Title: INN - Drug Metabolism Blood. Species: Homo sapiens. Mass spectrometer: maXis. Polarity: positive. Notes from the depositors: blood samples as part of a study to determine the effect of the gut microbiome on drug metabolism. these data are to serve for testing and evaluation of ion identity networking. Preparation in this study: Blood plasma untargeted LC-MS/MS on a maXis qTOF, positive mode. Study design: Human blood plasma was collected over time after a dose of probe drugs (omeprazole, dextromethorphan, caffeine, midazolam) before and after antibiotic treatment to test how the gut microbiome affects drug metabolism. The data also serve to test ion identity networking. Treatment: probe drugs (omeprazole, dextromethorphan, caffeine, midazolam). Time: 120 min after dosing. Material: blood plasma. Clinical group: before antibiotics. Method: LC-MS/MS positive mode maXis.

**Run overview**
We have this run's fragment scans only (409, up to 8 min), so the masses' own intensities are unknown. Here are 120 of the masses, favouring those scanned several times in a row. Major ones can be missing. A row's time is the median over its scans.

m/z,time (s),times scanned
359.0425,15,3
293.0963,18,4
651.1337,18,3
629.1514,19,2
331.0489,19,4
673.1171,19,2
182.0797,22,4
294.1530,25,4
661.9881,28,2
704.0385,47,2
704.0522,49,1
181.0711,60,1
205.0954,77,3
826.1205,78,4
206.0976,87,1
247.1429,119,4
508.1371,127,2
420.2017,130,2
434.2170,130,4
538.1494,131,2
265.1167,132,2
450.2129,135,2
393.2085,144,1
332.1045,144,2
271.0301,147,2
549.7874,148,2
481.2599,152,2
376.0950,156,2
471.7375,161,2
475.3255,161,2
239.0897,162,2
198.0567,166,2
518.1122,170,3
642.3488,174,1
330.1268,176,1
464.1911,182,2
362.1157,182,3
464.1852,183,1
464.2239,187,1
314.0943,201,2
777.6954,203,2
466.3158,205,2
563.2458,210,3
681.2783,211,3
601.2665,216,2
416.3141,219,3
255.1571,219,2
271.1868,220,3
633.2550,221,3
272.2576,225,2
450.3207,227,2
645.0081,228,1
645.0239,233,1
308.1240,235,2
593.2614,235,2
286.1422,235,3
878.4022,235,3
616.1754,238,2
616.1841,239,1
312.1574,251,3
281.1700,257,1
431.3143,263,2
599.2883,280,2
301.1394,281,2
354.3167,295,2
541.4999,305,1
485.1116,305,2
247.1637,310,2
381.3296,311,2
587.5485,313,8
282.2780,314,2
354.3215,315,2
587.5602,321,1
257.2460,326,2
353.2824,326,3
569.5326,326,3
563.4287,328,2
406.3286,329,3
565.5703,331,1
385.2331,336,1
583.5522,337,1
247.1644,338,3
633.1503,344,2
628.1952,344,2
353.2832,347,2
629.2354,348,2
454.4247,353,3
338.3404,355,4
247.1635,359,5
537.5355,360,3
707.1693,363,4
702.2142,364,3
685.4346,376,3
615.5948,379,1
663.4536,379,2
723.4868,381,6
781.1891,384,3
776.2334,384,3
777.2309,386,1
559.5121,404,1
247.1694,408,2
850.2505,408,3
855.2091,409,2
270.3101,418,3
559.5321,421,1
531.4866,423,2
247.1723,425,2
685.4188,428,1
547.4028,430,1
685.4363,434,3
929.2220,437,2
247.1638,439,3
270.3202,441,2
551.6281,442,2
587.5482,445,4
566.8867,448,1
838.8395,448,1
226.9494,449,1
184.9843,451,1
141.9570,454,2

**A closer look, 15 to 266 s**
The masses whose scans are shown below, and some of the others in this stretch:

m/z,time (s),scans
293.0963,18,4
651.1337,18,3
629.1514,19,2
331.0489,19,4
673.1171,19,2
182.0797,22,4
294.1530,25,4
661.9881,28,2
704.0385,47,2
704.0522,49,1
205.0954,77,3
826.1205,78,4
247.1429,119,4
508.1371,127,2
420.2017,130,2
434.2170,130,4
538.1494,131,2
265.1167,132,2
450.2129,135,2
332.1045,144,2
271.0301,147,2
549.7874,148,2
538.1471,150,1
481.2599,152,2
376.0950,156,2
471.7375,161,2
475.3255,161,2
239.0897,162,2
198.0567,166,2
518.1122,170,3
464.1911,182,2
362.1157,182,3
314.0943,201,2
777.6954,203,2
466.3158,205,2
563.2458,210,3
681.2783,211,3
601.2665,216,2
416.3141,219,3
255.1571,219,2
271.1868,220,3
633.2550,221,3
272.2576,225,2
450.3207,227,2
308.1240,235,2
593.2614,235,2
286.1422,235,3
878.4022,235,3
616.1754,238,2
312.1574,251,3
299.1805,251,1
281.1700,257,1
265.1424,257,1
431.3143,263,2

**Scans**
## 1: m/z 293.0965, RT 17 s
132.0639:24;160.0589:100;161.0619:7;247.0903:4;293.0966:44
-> EDTA, O=C(O)CN(CCN(CC(=O)O)CC(=O)O)CC(=O)O; C10H16N2O8, [M+H]+. No standard was run. Class: Carboxylic acids and derivatives.
Chance of each structure for C10H16N2O8 [M+H]+:
  0.94 EDTA, O=C(O)CN(CCN(CC(=O)O)CC(=O)O)CC(=O)O
  0.06 something else
Peak assignments:
  293.0966 C10H17N2O8+ precursor
  160.0589 C6H10NO4+ (*CCN(CC(=O)O)CC(=O)O)
  132.0639 C5H10NO3+ (loss of C5H7NO5)

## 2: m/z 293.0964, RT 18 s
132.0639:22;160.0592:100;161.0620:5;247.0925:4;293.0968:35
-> C10H16N2O8, seen as [M+H]+. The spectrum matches EDTA, O=C(O)CN(CCN(CC(=O)O)CC(=O)O)CC(=O)O (MSI level 2). Stereochemistry is not determined. Compound class: Organic acids and derivatives / Carboxylic acids and derivatives.
Peak assignments:
  293.0968 C10H17N2O8+ precursor
  247.0925 C9H15N2O6+ (loss of CH2O2)
  160.0592 C6H10NO4+ (*CCN(CC(=O)O)CC(=O)O)
  132.0639 C5H10NO3+ (loss of C5H7NO5)

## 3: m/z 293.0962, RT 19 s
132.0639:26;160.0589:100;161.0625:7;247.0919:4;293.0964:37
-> Putatively EDTA (C10H16N2O8, [M+H]+): O=C(O)CN(CCN(CC(=O)O)CC(=O)O)CC(=O)O. Compound class: Organic acids and derivatives / Carboxylic acids and derivatives.
Peak assignments:
  293.0964 C10H17N2O8+ precursor
  247.0919 C9H15N2O6+ (loss of CH2O2)
  160.0589 C6H10NO4+ (*CCN(CC(=O)O)CC(=O)O)
  132.0639 C5H10NO3+ (loss of C5H7NO5)

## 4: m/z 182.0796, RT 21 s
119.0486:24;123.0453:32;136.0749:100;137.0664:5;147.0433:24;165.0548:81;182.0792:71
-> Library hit: Tyrosine; C9H11NO3; [M+H]+; NC(Cc1ccc(O)cc1)C(=O)O.
Peak assignments:
  182.0792 C9H12NO3+ precursor
  165.0548 C9H9O3+ (loss of NH3)
  147.0433 C9H7O2+ (loss of H2O + NH3)
  136.0749 C8H10NO+ (loss of CH2O2)
  123.0453 C7H7O2+ (loss of C2H5NO)
  119.0486 C8H7O+ (loss of CH5NO2)

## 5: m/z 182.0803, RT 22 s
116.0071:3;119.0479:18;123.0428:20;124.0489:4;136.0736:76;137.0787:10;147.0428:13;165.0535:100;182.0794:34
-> [M+H]+, C9H11NO3, NC(Cc1ccc(O)cc1)C(=O)O, Tyrosine [level 2].
Peak assignments:
  182.0794 C9H12NO3+ precursor
  165.0535 C9H9O3+ (loss of NH3)
  147.0428 C9H7O2+ (loss of H2O + NH3)
  123.0428 C7H7O2+ (loss of C2H5NO)
  119.0479 C8H7O+ (loss of CH5NO2)

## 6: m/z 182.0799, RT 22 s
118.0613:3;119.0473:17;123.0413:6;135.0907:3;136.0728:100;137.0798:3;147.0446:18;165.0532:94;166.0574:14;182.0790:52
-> [M+H]+, C9H11NO3, NC(Cc1ccc(O)cc1)C(=O)O, Tyrosine [level 2] Stereochemistry is not determined. Class: Organic acids and derivatives > Carboxylic acids and derivatives.
Peak assignments:
  182.0790 C9H12NO3+ precursor
  165.0532 C9H9O3+ (loss of NH3)
  147.0446 C9H7O2+ (loss of H2O + NH3)
  119.0473 C8H7O+ (loss of CH5NO2)

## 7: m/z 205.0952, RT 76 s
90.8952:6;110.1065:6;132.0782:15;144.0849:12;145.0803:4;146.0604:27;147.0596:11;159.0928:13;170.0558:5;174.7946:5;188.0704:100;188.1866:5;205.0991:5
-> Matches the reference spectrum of Tryptophan. Formula C11H12N2O2, ion [M+H]+, structure NC(Cc1c[nH]c2ccccc12)C(=O)O. The spectrum does not separate it from O=C(O)CNCc1c[nH]c2ccccc12.
Peak assignments:
  205.0991 C11H13N2O2+ precursor
  188.0704 C11H10NO2+ (loss of NH3)
  159.0928 C10H11N2+ (loss of CH2O2)
  146.0604 C9H8NO+ (loss of C2H5NO)

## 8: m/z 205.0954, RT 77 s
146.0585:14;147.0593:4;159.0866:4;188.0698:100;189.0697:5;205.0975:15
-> C11H12N2O2, seen as [M+H]+. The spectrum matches Tryptophan, NC(Cc1c[nH]c2ccccc12)C(=O)O (MSI level 2). Ambiguous: O=C(O)CNCc1c[nH]c2ccccc12 fits too. (Indoles and derivatives).
Peak assignments:
  205.0975 C11H13N2O2+ precursor
  188.0698 C11H10NO2+ (loss of NH3)
  146.0585 C9H8NO+ (loss of C2H5NO)

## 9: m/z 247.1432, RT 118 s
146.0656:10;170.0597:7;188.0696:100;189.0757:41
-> Composition C14H19N2O2+; not identified further.
Peak assignments:
  188.0696 C11H10NO2+ (loss of C3H9N)
  170.0597 C11H8NO+

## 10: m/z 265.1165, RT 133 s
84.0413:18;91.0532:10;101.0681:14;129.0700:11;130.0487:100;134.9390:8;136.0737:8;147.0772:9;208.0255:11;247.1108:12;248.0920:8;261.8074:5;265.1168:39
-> [M+H]+, C13H16N2O4, NC(=O)CCC(NC(=O)Cc1ccccc1)C(=O)O, Phenylacetylglutamine [level 2].
Peak assignments:
  265.1168 C13H17N2O4+ precursor
  248.0920 C13H14NO4+ (loss of NH3)
  147.0772 C5H11N2O3+ (*NC(CCC(N)=O)C(=O)O)
  130.0487 C5H8NO3+ (*C(CCC(N)=O)C(=O)O)
  129.0700 C10H9+ (loss of C3H8N2O4)
  91.0532 C7H7+ benzyl/tropylium

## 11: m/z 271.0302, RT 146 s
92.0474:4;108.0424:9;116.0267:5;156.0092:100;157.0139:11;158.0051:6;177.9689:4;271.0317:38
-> [M+H]+ of sulfamethizole (C9H10N4O2S2); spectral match. Cc1nnc(NS(=O)(=O)c2ccc(N)cc2)s1.
Peak assignments:
  271.0317 C9H11N4O2S2+ precursor
  116.0267 C3H6N3S+ (loss of C6H5NO2S)

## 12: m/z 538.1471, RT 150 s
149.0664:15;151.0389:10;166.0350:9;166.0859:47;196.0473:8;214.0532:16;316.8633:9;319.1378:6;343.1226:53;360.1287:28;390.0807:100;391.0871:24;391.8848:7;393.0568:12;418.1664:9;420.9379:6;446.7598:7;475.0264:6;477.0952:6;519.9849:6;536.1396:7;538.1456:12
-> C23H27N3O10S, [M+H]+: COc1ccc2[nH]c(S(=O)Cc3ncc(COC4OC(C(=O)O)C(O)C(O)C4O)c(OC)c3C)nc2c1 or an isomer (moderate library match).
Peak assignments:
  214.0532 C9H12NO3S+
  166.0859 C9H12NO2+

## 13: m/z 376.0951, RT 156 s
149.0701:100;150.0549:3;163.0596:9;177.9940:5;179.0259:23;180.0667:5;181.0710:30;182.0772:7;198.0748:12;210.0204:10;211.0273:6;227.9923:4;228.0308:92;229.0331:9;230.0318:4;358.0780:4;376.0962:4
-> C17H17N3O5S, [M+H]+, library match (level 2). SMILES c1nc(CS(=O)c2nc3cc(OC)ccc3[nH]2)c(C)c(OC)c1C(=O)O Regioisomers cannot be ruled out by MS2.
Peak assignments:
  376.0962 C17H18N3O5S+ precursor
  198.0748 C9H12NO4+ (loss of C8H6N2OS)
  180.0667 C9H10NO3+ (*Cc1ncc(C(=O)O)c(OC)c1C)
  163.0596 C6H11O5+
  150.0549 C8H8NO2+
  149.0701 C8H9N2O+ (*c1nc2cc(OC)ccc2[nH]1)

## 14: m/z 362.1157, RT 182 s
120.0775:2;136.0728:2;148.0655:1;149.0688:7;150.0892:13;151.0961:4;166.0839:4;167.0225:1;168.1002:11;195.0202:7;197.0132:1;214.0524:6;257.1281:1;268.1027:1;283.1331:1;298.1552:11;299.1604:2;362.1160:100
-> Tentative: Omeprazole sulfone (C17H19N3O4S, [M+H]+), COc1ccc2[nH]c(S(=O)(=O)Cc3ncc(C)c(OC)c3C)nc2c1, or a close isomer. Compound class: Organoheterocyclic compounds > Benzimidazoles.
Peak assignments:
  362.1160 C17H20N3O4S+ precursor
  298.1552 C17H20N3O2+ (loss of O2S)
  168.1002 C9H14NO2+ (loss of C8H6N2O2S)
  166.0839 C4H12N3O4+ (loss of C13H8S)
  136.0728 C3H10N3O3+
  120.0775 C3H10N3O2+

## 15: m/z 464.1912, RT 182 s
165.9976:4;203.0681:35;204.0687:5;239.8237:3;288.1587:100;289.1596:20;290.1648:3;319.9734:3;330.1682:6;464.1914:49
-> Ion C23H30NO9+, likely [M+H]+ of C23H29NO9; structure open. Class: Organooxygen compounds.
Chance of each structure for C23H29NO9 [M+H]+:
  0.20 COc1cc(C=CC=CC(=O)N2CCCCC2)ccc1OC1OC(C(=O)O)C(O)C(O)C1O (in silico)
  0.80 something else
Peak assignments:
  464.1914 C23H30NO9+ precursor
  330.1682 C19H24NO4+ (loss of C4H6O5)
  288.1587 C17H22NO3+ (loss of C6H8O6)
  203.0681 C12H11O3+
  165.9976 C3H4NO7+

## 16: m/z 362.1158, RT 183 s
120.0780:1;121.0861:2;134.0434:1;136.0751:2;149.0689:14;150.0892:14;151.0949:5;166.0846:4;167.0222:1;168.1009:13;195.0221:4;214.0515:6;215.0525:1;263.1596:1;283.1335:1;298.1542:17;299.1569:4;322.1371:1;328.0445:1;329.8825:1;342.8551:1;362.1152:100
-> Omeprazole sulfone, COc1ccc2nc(S(=O)(=O)Cc3ncc(C)c(OC)c3C)[nH]c2c1; C17H19N3O4S, [M+H]+. No standard was run. Class: Benzimidazoles.
Chance of each structure for C17H19N3O4S [M+H]+:
  0.93 Omeprazole sulfone, COc1ccc2nc(S(=O)(=O)Cc3ncc(C)c(OC)c3C)[nH]c2c1
  0.07 something else
Peak assignments:
  362.1152 C17H20N3O4S+ precursor
  298.1542 C17H20N3O2+ (loss of O2S)
  168.1009 C9H14NO2+ (loss of C8H6N2O2S)
  166.0846 C9H12NO2+ (loss of C8H8N2O2S)
  136.0751 C8H10NO+ (*c1ncc(C)c(OC)c1C)
  134.0434 C4H8NO4+
  121.0861 C5H13O3+

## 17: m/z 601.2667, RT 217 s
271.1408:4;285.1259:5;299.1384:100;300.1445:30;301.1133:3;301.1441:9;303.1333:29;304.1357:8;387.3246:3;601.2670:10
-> Ion C33H37N4O7+, likely [M+H]+ of C33H36N4O7; structure open. Class: Tetrapyrroles and derivatives.
Peak assignments:
  601.2670 C33H37N4O7+ precursor
  271.1408 C11H19N4O4+

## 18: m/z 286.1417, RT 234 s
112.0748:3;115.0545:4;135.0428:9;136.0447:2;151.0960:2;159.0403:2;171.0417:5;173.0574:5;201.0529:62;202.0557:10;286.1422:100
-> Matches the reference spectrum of Piperine. Formula C17H19NO3, ion [M+H]+, structure c12cc(C=CC=CC(=O)N3CCCCC3)ccc1OCO2. Stereochemistry is not determined.
Peak assignments:
  286.1422 C17H20NO3+ precursor
  201.0529 C12H9O3+ (*C(=O)C=CC=Cc1ccc2c(c1)OCO2)
  135.0428 C8H7O2+ (loss of C9H13NO)
  115.0545 C9H7+ (loss of C8H13NO3)
  112.0748 C6H10NO+ (*C(=O)N1CCCCC1)

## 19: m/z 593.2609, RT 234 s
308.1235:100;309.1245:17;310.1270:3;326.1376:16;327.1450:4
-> Elutes with scan 18, and together they fit one molecule, C17H19NO3, as [M+H]+ there and [2M+Na]+ here. So this ion is probably C34H38N2NaO6+.
Peak assignments:
  327.1450 C20H20N2NaO+
  308.1235 C17H19NNaO3+

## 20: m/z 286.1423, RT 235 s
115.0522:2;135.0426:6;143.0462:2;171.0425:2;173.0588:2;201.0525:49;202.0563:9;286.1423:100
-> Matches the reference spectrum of Piperine. Formula C17H19NO3, ion [M+H]+, structure O=C(C=CC=Cc1ccc2c(c1)OCO2)N1CCCCC1. A positional isomer or stereoisomer could give the same spectrum. (Alkaloids and derivatives).
Peak assignments:
  286.1423 C17H20NO3+ precursor
  201.0525 C12H9O3+ (*C(=O)C=CC=Cc1ccc2c(c1)OCO2)
  173.0588 C11H9O2+ (*C=CC=Cc1ccc2c(c1)OCO2)
  171.0425 C11H7O2+ (loss of C6H13NO)
  135.0426 C8H7O2+ (loss of C9H13NO)

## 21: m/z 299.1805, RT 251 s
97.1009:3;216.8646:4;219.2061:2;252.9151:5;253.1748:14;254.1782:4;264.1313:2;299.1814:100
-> Losses from the precursor: CH2O2 to 253.1748. Fragments with one fitting formula: 97.1009 C7H13+. No confident formula. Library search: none.

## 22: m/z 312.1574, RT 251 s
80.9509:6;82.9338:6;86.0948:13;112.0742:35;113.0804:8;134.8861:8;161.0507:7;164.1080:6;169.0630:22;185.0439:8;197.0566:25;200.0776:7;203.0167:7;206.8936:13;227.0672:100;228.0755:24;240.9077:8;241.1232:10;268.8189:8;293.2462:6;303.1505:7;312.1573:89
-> Composition C19H22NO3+; not identified further. This scan alone may not settle the call.

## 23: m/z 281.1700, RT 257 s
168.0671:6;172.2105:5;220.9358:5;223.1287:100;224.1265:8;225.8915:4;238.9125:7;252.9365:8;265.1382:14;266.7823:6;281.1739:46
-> Tentative formulas, best first: C11H25N2O6+, score 0.17. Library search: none.

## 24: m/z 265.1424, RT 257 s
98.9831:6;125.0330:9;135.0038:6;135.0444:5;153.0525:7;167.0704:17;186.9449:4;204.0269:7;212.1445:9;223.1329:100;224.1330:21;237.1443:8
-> Composition C15H21O4+; not identified further. This scan alone may not settle the call.
Peak assignments:
  223.1329 C13H19O3+ (loss of C2H2O)
  167.0704 C9H11O3+ (loss of C6H10O)
  135.0444 C8H7O2+ (loss of C7H14O2)

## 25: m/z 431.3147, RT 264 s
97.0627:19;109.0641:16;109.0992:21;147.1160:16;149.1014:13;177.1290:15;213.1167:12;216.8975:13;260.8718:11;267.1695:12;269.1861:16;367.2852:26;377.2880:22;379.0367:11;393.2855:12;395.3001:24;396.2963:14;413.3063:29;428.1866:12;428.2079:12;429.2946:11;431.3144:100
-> Best ion formula, uncertain: C27H43O4+.

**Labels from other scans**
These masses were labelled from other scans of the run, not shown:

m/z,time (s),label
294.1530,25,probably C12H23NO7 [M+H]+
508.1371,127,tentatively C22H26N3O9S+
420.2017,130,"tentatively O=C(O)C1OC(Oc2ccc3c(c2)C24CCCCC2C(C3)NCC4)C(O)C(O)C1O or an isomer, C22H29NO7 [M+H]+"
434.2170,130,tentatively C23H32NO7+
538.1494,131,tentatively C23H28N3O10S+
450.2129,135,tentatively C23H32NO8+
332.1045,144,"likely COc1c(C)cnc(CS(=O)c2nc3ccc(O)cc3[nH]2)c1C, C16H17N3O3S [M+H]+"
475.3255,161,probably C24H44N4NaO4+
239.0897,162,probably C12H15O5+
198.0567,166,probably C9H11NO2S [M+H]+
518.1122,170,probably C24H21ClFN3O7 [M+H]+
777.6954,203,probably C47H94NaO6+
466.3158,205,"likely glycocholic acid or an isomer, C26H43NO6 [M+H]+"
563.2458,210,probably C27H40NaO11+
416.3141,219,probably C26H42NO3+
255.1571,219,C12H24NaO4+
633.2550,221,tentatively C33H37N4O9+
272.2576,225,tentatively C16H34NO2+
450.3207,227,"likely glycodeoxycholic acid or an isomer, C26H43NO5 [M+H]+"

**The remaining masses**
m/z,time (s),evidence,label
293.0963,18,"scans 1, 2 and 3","EDTA, C10H16N2O8 [M+H]+, usually a lab contaminant"
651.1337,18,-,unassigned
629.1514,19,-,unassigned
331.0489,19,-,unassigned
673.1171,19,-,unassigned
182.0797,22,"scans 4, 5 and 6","putatively Tyrosine, C9H11NO3 [M+H]+"
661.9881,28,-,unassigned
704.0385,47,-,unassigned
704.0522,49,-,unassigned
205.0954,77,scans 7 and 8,"putatively Tryptophan or an isomer, C11H12N2O2 [M+H]+"
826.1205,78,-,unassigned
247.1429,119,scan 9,C14H19N2O2+
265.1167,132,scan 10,"putatively Phenylacetylglutamine, C13H16N2O4 [M+H]+"
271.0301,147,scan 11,"putatively sulfamethizole, C9H10N4O2S2 [M+H]+, often an added standard"
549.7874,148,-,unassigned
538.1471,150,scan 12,"tentatively COc1ccc2[nH]c(S(=O)Cc3ncc(COC4OC(C(=O)O)C(O)C(O)C4O)c(OC)c3C)nc2c1 or an isomer, C23H27N3O10S [M+H]+"
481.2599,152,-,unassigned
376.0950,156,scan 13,"putatively COc1ccc2[nH]c(S(=O)Cc3ncc(C(=O)O)c(OC)c3C)nc2c1, C17H17N3O5S [M+H]+"
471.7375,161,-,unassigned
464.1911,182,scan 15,probably C23H29NO9 [M+H]+
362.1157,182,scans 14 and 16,"Omeprazole sulfone, C17H19N3O4S [M+H]+"
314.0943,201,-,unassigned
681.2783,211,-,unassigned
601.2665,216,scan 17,probably C33H36N4O7 [M+H]+
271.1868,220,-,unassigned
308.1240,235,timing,probably [M+Na]+ of the molecule that gives 286.1422 (putatively Piperine)
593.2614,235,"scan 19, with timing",probably [2M+Na]+ of the molecule that gives 286.1422 (putatively Piperine)
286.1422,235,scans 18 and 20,"putatively Piperine, C17H19NO3 [M+H]+"
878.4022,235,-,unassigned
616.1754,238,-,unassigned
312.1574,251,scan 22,probably C19H22NO3+
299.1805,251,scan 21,unassigned
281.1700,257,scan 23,unassigned
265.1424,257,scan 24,probably C15H21O4+
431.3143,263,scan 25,tentatively C27H43O4+

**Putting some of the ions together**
- At 235 s, 3 masses probably come from one molecule, putatively Piperine (C17H19NO3): 286.1422 [M+H]+, 308.1240 [M+Na]+ and 593.2614 [2M+Na]+.